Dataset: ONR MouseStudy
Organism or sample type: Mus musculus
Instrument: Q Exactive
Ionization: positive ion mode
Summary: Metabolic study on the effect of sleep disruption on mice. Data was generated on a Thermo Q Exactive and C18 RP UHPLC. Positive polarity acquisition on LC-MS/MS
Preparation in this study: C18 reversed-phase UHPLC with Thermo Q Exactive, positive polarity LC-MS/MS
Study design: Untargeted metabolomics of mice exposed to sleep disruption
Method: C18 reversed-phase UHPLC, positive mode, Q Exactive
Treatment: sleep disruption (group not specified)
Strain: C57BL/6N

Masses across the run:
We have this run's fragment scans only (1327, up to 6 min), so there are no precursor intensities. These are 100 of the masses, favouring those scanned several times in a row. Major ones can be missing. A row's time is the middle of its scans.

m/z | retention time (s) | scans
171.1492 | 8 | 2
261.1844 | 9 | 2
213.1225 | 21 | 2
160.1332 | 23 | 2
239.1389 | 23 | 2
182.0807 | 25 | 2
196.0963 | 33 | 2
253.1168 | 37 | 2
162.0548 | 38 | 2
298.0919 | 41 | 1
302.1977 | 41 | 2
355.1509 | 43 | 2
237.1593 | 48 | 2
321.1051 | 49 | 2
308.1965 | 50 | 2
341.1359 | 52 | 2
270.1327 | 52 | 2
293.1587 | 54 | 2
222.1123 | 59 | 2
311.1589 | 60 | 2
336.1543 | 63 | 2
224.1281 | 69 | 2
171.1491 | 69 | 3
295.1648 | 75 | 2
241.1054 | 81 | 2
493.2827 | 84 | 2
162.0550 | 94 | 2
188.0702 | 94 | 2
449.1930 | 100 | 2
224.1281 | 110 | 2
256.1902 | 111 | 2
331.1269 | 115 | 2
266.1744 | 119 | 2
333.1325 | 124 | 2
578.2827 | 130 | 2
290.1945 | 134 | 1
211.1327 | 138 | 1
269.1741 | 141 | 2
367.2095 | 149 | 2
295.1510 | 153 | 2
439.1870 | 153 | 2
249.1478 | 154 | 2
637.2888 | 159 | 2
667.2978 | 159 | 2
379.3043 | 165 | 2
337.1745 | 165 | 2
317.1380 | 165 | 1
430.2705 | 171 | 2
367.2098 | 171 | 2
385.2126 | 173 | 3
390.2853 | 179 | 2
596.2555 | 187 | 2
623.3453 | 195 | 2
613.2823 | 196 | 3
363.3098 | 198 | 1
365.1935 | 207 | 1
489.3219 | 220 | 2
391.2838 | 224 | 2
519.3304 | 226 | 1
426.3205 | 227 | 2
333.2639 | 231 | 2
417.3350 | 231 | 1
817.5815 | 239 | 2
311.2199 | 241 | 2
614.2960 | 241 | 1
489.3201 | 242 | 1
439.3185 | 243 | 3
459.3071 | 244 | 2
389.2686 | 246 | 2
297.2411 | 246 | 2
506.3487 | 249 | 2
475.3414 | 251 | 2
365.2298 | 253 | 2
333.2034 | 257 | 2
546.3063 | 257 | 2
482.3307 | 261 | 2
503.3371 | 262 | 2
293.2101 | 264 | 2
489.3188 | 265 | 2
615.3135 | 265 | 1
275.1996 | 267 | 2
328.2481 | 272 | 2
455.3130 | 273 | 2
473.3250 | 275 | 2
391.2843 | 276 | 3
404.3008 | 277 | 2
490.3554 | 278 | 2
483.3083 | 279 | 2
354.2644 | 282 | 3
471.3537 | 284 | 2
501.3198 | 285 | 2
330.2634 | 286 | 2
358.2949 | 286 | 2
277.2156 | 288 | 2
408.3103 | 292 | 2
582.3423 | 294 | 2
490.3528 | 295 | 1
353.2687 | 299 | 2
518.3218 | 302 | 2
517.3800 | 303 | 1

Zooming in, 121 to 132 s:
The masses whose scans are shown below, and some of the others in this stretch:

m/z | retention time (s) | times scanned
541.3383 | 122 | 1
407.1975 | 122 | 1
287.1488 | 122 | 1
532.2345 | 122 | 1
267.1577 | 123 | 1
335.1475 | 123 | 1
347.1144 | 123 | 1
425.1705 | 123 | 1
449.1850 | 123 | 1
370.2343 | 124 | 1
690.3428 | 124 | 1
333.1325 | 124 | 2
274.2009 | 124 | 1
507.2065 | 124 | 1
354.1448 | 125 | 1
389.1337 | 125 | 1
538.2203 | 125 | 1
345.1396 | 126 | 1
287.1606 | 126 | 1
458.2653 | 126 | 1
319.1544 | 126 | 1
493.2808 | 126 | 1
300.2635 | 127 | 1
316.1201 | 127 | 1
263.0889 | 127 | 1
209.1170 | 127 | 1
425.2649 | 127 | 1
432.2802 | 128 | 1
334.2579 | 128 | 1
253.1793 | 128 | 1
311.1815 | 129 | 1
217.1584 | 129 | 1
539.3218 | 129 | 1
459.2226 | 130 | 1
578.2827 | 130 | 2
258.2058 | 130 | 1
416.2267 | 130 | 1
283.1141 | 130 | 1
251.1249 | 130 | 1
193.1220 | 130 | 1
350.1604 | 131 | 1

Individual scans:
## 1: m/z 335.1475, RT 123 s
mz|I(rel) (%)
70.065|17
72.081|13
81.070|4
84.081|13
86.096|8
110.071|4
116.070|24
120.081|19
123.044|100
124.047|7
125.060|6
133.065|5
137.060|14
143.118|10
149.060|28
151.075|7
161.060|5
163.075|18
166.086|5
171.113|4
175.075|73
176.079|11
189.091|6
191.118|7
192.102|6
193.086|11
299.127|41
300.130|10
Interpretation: Mass differences fit 2 H2O to 299.127. Small ions: 120.081 C8H10N+, 116.070 C5H10NO2+, 86.096 C5H12N+, 84.081 C5H10N+, 72.081 C4H10N+, 70.065 C4H8N+. No formula scored well. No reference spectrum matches.

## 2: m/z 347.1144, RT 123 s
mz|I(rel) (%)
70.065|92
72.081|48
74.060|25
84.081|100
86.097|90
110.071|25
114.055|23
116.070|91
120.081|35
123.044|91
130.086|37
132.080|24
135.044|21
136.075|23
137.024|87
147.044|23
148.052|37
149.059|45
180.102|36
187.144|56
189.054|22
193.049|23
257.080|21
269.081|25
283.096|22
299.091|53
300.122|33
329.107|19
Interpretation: Small ions: 132.080 C9H10N+, 120.081 C8H10N+, 116.070 C5H10NO2+, 114.055 C5H8NO2+, 86.097 C5H12N+, 84.081 C5H10N+, 74.060 C3H8NO+, 72.081 C4H10N+, 70.065 C4H8N+. Candidate ion formulas, none certain: C19H15N4O3+, score 0.18. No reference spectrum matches.

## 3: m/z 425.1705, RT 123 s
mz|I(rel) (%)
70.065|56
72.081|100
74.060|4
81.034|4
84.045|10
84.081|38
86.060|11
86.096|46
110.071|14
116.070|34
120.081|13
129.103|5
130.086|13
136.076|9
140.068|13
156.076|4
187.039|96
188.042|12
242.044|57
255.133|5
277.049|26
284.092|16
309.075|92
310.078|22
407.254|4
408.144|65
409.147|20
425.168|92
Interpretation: C23H25N2O6+; most likely C23H24N2O6 as [M+H]+. No structure assigned. A better scan would help confirm this. (p = 0.78).
Peaks:
425.168 = C23H25N2O6+ (precursor)
408.144 = C23H22NO6+
309.075 = C18H13O5+
284.092 = C16H14NO4+
277.049 = C17H9O4+
255.133 = C12H19N2O4+
242.044 = C13H8NO4+
187.039 = C11H7O3+
136.076 = C8H10NO+
130.086 = C6H12NO2+
129.103 = C6H13N2O+
120.081 = C8H10N+
116.070 = C5H10NO2+
86.096 = C5H12N+
86.060 = C4H8NO+
84.081 = C5H10N+
84.045 = C4H6NO+
81.034 = C5H5O+
74.060 = C3H8NO+
72.081 = C4H10N+
70.065 = C4H8N+

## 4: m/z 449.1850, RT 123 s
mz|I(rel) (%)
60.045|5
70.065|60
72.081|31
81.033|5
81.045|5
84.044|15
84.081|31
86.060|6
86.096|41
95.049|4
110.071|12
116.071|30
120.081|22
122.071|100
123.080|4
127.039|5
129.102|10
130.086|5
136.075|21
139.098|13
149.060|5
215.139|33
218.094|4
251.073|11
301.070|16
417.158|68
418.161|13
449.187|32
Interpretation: Mass differences fit CH4O to 417.158. Small ions: 120.081 C8H10N+, 116.071 C5H10NO2+, 86.096 C5H12N+, 86.060 C4H8NO+, 84.081 C5H10N+, 84.044 C4H6NO+, 72.081 C4H10N+, 70.065 C4H8N+. Candidate ion formulas, none certain: C21H29N4O5S+, score 0.13. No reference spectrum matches.

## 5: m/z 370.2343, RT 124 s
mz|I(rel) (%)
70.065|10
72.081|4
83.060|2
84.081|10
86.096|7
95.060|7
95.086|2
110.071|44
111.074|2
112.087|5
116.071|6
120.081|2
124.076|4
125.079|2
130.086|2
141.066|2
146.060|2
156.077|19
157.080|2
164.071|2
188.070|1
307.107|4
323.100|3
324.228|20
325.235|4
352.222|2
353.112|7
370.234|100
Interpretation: Best ion formula, uncertain: C18H32N3O5+. A better scan would help confirm this. (p = 0.78).
Peaks:
370.234 = C18H32N3O5+ (precursor)
352.222 = C18H30N3O4+
324.228 = C17H30N3O3+
156.077 = C6H10N3O2+
146.060 = C9H8NO+
141.066 = C6H9N2O2+
130.086 = C6H12NO2+
124.076 = C7H10NO+
120.081 = C8H10N+
116.071 = C5H10NO2+
112.087 = C5H10N3+
110.071 = C5H8N3+
95.086 = C7H11+
95.060 = C5H7N2+
86.096 = C5H12N+
84.081 = C5H10N+
83.060 = C4H7N2+
72.081 = C4H10N+
70.065 = C4H8N+

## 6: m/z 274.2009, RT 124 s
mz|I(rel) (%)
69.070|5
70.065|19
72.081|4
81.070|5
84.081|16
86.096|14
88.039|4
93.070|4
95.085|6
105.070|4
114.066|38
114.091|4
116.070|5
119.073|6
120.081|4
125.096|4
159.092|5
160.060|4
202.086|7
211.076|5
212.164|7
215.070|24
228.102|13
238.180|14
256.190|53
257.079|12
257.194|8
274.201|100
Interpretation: C14H28NO4+; most likely C14H27NO4 as [M+H]+. No structure assigned. (p = 0.74).
Peaks:
274.201 = C14H28NO4+ (precursor)
256.190 = C14H26NO3+
238.180 = C14H24NO2+
212.164 = C12H22NO2+
160.060 = C6H10NO4+
125.096 = C8H13O+
120.081 = C8H10N+
119.073 = C8H9N+•
114.091 = C6H12NO+
105.070 = C8H9+
95.085 = C7H11+
93.070 = C7H9+
88.039 = C3H6NO2+
86.096 = C5H12N+
84.081 = C5H10N+
81.070 = C6H9+
72.081 = C4H10N+
70.065 = C4H8N+
69.070 = C5H9+

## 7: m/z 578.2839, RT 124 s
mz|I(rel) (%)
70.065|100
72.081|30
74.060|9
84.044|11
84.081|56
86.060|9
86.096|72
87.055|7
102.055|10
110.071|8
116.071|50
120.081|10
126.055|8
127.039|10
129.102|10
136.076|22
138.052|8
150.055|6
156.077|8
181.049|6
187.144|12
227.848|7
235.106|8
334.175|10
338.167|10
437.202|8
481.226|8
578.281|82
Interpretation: Best ion formula, uncertain: C24H44N5O9S+. This spectrum alone may not be enough to confirm it. (p = 0.58).
Peaks:
578.281 = C24H44N5O9S+ (precursor)
338.167 = C11H24N5O7+
187.144 = C9H19N2O2+
181.049 = C9H9O4+
156.077 = C6H10N3O2+
150.055 = C8H8NO2+
136.076 = C8H10NO+
129.102 = C6H13N2O+
127.039 = C6H7O3+
126.055 = C6H8NO2+
120.081 = C8H10N+
116.071 = C5H10NO2+
110.071 = C5H8N3+
102.055 = C4H8NO2+
87.055 = C3H7N2O+
86.096 = C5H12N+
86.060 = C4H8NO+
84.081 = C5H10N+
84.044 = C4H6NO+
74.060 = C3H8NO+
72.081 = C4H10N+
70.065 = C4H8N+

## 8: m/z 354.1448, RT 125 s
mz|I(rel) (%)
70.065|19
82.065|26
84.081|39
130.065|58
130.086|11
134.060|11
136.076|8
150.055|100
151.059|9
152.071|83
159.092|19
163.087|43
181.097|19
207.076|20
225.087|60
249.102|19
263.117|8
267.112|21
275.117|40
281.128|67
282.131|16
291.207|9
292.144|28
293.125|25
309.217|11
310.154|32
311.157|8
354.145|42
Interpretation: C19H20N3O4+; most likely C19H19N3O4 as [M+H]+. No structure assigned. (p = 0.85).
Candidates for C19H19N3O4 [M+H]+, with the chance of each:
Cc1ncc(CO)c(C2NC(C(=O)O)Cc3c2[nH]c2ccccc32)c1O (46%)
Cc1ncc(CO)c(C=NC(Cc2c[nH]c3ccccc23)C(=O)O)c1O (9%)
O=C(O)C1=CC(=CC=NC(Cc2c[nH]c3ccccc23)C(=O)O)CCN1 (3%)
none of these (42%)
Peaks:
354.145 = C19H20N3O4+ (precursor)
310.154 = C18H20N3O2+
292.144 = C18H18N3O+
281.128 = C17H17N2O2+
275.117 = C18H15N2O+
267.112 = C16H15N2O2+
263.117 = C17H15N2O+
249.102 = C16H13N2O+
225.087 = C10H13N2O4+
207.076 = C10H11N2O3+
181.097 = C9H13N2O2+
163.087 = C9H11N2O+
159.092 = C10H11N2+
152.071 = C8H10NO2+
150.055 = C8H8NO2+
136.076 = C8H10NO+
134.060 = C8H8NO+
130.086 = C6H12NO2+
130.065 = C9H8N+
84.081 = C5H10N+
82.065 = C5H8N+
70.065 = C4H8N+

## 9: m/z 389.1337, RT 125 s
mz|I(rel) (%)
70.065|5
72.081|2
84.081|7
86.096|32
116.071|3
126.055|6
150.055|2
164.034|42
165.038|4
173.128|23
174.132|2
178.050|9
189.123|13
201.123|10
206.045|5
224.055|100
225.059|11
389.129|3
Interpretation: C19H21N2O7+; most likely C19H20N2O7 as [M+H]+. No structure assigned. (p = 0.86). Class: Carboxylic acids and derivatives. A better scan would help confirm this.
Peaks:
224.055 = C10H10NO5+
206.045 = C10H8NO4+
178.050 = C9H8NO3+
164.034 = C8H6NO3+
126.055 = C6H8NO2+
86.096 = C5H12N+
84.081 = C5H10N+
70.065 = C4H8N+

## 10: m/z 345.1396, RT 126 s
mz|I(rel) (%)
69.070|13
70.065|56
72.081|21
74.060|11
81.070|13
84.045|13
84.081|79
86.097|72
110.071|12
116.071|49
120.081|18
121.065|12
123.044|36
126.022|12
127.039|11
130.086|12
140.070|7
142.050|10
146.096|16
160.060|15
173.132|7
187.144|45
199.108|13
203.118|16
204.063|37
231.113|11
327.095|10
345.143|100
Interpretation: Small ions: 146.096 C10H12N+, 142.050 C6H8NO3+, 120.081 C8H10N+, 116.071 C5H10NO2+, 86.097 C5H12N+, 84.081 C5H10N+, 84.045 C4H6NO+, 81.070 C6H9+, 74.060 C3H8NO+, 72.081 C4H10N+, 70.065 C4H8N+, 69.070 C5H9+. Candidate ion formulas, none certain: C13H21N4O7+, score 0.11. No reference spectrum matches.

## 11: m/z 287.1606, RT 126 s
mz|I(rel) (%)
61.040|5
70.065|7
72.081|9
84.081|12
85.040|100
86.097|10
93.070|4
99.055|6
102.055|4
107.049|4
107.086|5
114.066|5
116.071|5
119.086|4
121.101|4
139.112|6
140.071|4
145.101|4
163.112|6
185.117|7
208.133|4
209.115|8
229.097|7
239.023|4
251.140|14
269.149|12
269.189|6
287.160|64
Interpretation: Best ion formula, uncertain: C13H23N2O5+. (p = 0.72).
Peaks:
287.160 = C13H23N2O5+ (precursor)
269.149 = C13H21N2O4+
251.140 = C13H19N2O3+
208.133 = C12H18NO2+
185.117 = C10H17O3+
163.112 = C11H15O+
139.112 = C9H15O+
119.086 = C9H11+
116.071 = C5H10NO2+
107.086 = C8H11+
107.049 = C7H7O+
99.055 = C4H7N2O+
86.097 = C5H12N+
85.040 = C3H5N2O+
84.081 = C5H10N+
72.081 = C4H10N+
70.065 = C4H8N+

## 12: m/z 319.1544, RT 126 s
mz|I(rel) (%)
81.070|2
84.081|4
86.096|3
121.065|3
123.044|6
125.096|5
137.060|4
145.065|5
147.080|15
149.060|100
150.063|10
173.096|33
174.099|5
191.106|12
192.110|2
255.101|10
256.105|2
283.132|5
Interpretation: Best ion formula, uncertain: C18H23O5+. (p = 0.70).
Peaks:
283.132 = C18H19O3+
255.101 = C16H15O3+
191.106 = C12H15O2+
173.096 = C12H13O+
149.060 = C9H9O2+
147.080 = C10H11O+
145.065 = C10H9O+
137.060 = C8H9O2+
125.096 = C8H13O+
123.044 = C7H7O2+

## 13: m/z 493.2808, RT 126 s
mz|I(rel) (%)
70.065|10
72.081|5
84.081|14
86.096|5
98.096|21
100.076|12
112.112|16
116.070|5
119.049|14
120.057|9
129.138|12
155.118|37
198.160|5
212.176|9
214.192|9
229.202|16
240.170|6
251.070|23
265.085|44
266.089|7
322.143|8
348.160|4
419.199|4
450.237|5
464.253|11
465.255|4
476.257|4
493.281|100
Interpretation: [M+H]+ of C28H36N4O4; a weak lead is O=C1C2c3cc(ccc3OC2c2ccc(O)cc2)C2CC(O)=NCCCN1CCCCNCCCN2 or something close to it. (p = 0.51).
Candidates for C28H36N4O4 [M+H]+, with the chance of each:
O=C1C2c3cc(ccc3OC2c2ccc(O)cc2)C2CC(O)=NCCCN1CCCCNCCCN2 (35%)
O=C1CC2NCCCNCCCCN(CCCN1)C(=O)C=Cc1ccc(O)c(c1)Oc1ccc2cc1 (12%)
O=C1CC2NCCCNCCCCN(CCCN1)C(=O)C1c3c(cccc32)OC1c1ccc(O)cc1 (11%)
O=C1CC2NCCCCNCCCN(CCCN1)C(=O)C1c3cc2ccc3OC1c1ccc(O)cc1 (6%)
none of these (36%)
Peaks:
493.281 = C28H37N4O4+ (precursor)
476.257 = C28H34N3O4+
464.253 = C27H34N3O4+
450.237 = C26H32N3O4+
419.199 = C25H27N2O4+
348.160 = C22H22NO3+
322.143 = C20H20NO3+
265.085 = C17H13O3+
251.070 = C16H11O3+
240.170 = C12H22N3O2+
229.202 = C11H25N4O+
214.192 = C11H24N3O+
212.176 = C11H22N3O+
198.160 = C10H20N3O+
155.118 = C8H15N2O+
129.138 = C7H17N2+
120.057 = C8H8O+•
119.049 = C8H7O+
116.070 = C5H10NO2+
112.112 = C7H14N+
100.076 = C5H10NO+
98.096 = C6H12N+
86.096 = C5H12N+
84.081 = C5H10N+
72.081 = C4H10N+
70.065 = C4H8N+

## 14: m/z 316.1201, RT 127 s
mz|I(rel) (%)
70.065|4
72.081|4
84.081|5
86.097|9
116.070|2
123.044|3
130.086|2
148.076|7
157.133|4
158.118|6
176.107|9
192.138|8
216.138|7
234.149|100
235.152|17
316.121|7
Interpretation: Best ion formula, uncertain: C14H22NO5S+. (p = 0.58).
Peaks:
316.121 = C14H22NO5S+ (precursor)
234.149 = C14H20NO2+
216.138 = C14H18NO+
192.138 = C12H18NO+
176.107 = C11H14NO+
158.118 = C8H16NO2+
148.076 = C9H10NO+
86.097 = C5H12N+
84.081 = C5H10N+
72.081 = C4H10N+
70.065 = C4H8N+

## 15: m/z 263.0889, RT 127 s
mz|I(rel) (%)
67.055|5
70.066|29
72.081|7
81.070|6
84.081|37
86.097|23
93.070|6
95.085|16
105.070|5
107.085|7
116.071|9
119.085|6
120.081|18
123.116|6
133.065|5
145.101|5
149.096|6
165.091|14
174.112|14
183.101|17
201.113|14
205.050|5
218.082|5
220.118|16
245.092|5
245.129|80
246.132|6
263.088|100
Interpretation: Small ions: 123.116 C9H15+, 120.081 C8H10N+, 119.085 C9H11+, 116.071 C5H10NO2+, 107.085 C8H11+, 105.070 C8H9+, 95.085 C7H11+, 93.070 C7H9+, 86.097 C5H12N+, 84.081 C5H10N+, 81.070 C6H9+, 72.081 C4H10N+, 70.066 C4H8N+, 67.055 C5H7+. No formula scored well. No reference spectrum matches.

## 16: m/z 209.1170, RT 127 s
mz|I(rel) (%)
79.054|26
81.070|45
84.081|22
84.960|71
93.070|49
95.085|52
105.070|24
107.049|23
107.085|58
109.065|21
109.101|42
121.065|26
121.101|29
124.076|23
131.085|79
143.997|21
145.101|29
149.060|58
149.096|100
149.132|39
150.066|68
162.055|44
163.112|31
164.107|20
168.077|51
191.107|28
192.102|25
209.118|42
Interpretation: Mass differences fit H2O to 191.107, CH2O2 to 163.112, C2H4O2 to 149.096, CH2O2 + H2O to 145.101. Small ions: 149.132 C11H17+, 145.101 C11H13+, 131.085 C10H11+, 109.101 C8H13+, 107.085 C8H11+, 105.070 C8H9+, 95.085 C7H11+, 93.070 C7H9+, 84.081 C5H10N+, 81.070 C6H9+, 79.054 C6H7+. No formula scored well. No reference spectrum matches.

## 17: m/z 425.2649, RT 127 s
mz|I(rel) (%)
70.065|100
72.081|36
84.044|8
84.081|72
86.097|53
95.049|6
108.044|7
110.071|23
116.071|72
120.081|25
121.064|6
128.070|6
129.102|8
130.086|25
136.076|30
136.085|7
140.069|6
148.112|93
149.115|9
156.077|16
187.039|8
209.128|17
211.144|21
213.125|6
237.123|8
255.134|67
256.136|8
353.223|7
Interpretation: C22H37N2O6+; most likely C22H36N2O6 as [M+H]+. No structure assigned. A better scan would help confirm this. (p = 0.71).
Peaks:
353.223 = C22H29N2O2+
255.134 = C12H19N2O4+
237.123 = C12H17N2O3+
211.144 = C11H19N2O2+
209.128 = C11H17N2O2+
187.039 = C11H7O3+
148.112 = C10H14N+
136.076 = C8H10NO+
130.086 = C6H12NO2+
129.102 = C6H13N2O+
128.070 = C6H10NO2+
121.064 = C8H9O+
120.081 = C8H10N+
116.071 = C5H10NO2+
108.044 = C6H6NO+
95.049 = C6H7O+
86.097 = C5H12N+
84.081 = C5H10N+
84.044 = C4H6NO+
72.081 = C4H10N+
70.065 = C4H8N+

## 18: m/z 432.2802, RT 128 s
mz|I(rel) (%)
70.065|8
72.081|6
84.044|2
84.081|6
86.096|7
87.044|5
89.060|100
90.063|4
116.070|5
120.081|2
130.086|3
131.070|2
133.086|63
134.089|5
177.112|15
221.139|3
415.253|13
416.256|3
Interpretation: Likely Nonaethylene glycol, OCCOCCOCCOCCOCCOCCOCCOCCOCCO (C18H38O10, [M+NH4]+). (p = 0.86). Class: Organooxygen compounds.
Candidates for C18H38O10 [M+NH4]+, with the chance of each:
Nonaethylene glycol, OCCOCCOCCOCCOCCOCCOCCOCCOCCO (86%)
none of these (14%)
Peaks:
415.253 = C18H39O10+
177.112 = C8H17O4+
89.060 = C4H9O2+
87.044 = C4H7O2+

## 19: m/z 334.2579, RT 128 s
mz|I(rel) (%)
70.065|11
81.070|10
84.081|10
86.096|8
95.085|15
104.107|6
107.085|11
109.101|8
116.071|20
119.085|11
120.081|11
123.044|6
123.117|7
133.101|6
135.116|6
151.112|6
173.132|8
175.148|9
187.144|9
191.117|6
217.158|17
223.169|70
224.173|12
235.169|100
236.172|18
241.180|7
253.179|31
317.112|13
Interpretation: Best ion formula, uncertain: C17H36NO5+. (p = 0.78).
Peaks:
253.179 = C15H25O3+
241.180 = C14H25O3+
235.169 = C15H23O2+
223.169 = C14H23O2+
217.158 = C15H21O+
175.148 = C13H19+
173.132 = C13H17+
151.112 = C10H15O+
135.116 = C10H15+
123.117 = C9H15+
123.044 = C7H7O2+
119.085 = C9H11+
109.101 = C8H13+
107.085 = C8H11+
95.085 = C7H11+
81.070 = C6H9+

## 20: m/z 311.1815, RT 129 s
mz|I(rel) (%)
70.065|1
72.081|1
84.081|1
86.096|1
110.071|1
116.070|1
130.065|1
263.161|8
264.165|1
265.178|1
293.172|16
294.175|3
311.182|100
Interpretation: Best ion formula, uncertain: C15H28NaO5+. (p = 0.58).
Peaks:
311.182 = C15H28NaO5+ (precursor)
293.172 = C15H26NaO4+
263.161 = C14H24NaO3+

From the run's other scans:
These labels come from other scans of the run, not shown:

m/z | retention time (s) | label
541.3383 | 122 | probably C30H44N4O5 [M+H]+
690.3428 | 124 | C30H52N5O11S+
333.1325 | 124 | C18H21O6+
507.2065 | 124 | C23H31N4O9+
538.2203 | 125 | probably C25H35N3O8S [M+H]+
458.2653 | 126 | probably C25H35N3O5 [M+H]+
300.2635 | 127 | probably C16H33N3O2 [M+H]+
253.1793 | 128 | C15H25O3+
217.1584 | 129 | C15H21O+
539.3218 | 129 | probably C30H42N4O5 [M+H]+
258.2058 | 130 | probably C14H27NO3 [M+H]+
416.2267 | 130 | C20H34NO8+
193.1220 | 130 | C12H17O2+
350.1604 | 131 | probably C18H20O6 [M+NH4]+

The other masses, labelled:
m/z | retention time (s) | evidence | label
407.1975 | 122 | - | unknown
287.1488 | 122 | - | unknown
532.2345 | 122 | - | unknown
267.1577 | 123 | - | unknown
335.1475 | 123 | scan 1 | unknown
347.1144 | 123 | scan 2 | unknown
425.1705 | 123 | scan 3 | probably C23H24N2O6 [M+H]+
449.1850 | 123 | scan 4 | unknown
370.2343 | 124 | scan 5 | tentatively C18H32N3O5+
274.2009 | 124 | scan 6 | probably C14H27NO4 [M+H]+
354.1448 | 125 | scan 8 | probably C19H19N3O4 [M+H]+
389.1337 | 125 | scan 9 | probably C19H20N2O7 [M+H]+
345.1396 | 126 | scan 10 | unknown
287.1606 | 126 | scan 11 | tentatively C13H23N2O5+
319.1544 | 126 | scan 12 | tentatively C18H23O5+
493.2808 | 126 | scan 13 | tentatively O=C1C2c3cc(ccc3OC2c2ccc(O)cc2)C2CC(O)=NCCCN1CCCCNCCCN2 or an isomer, C28H36N4O4 [M+H]+
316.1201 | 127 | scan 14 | tentatively C14H22NO5S+
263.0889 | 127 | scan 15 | unknown
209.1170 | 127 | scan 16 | unknown
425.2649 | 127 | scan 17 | probably C22H36N2O6 [M+H]+
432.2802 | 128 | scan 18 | likely Nonaethylene glycol, C18H38O10 [M+NH4]+, usually a lab contaminant
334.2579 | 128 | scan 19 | tentatively C17H36NO5+
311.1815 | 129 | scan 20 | tentatively C15H28NaO5+
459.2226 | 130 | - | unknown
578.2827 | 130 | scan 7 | tentatively C24H44N5O9S+
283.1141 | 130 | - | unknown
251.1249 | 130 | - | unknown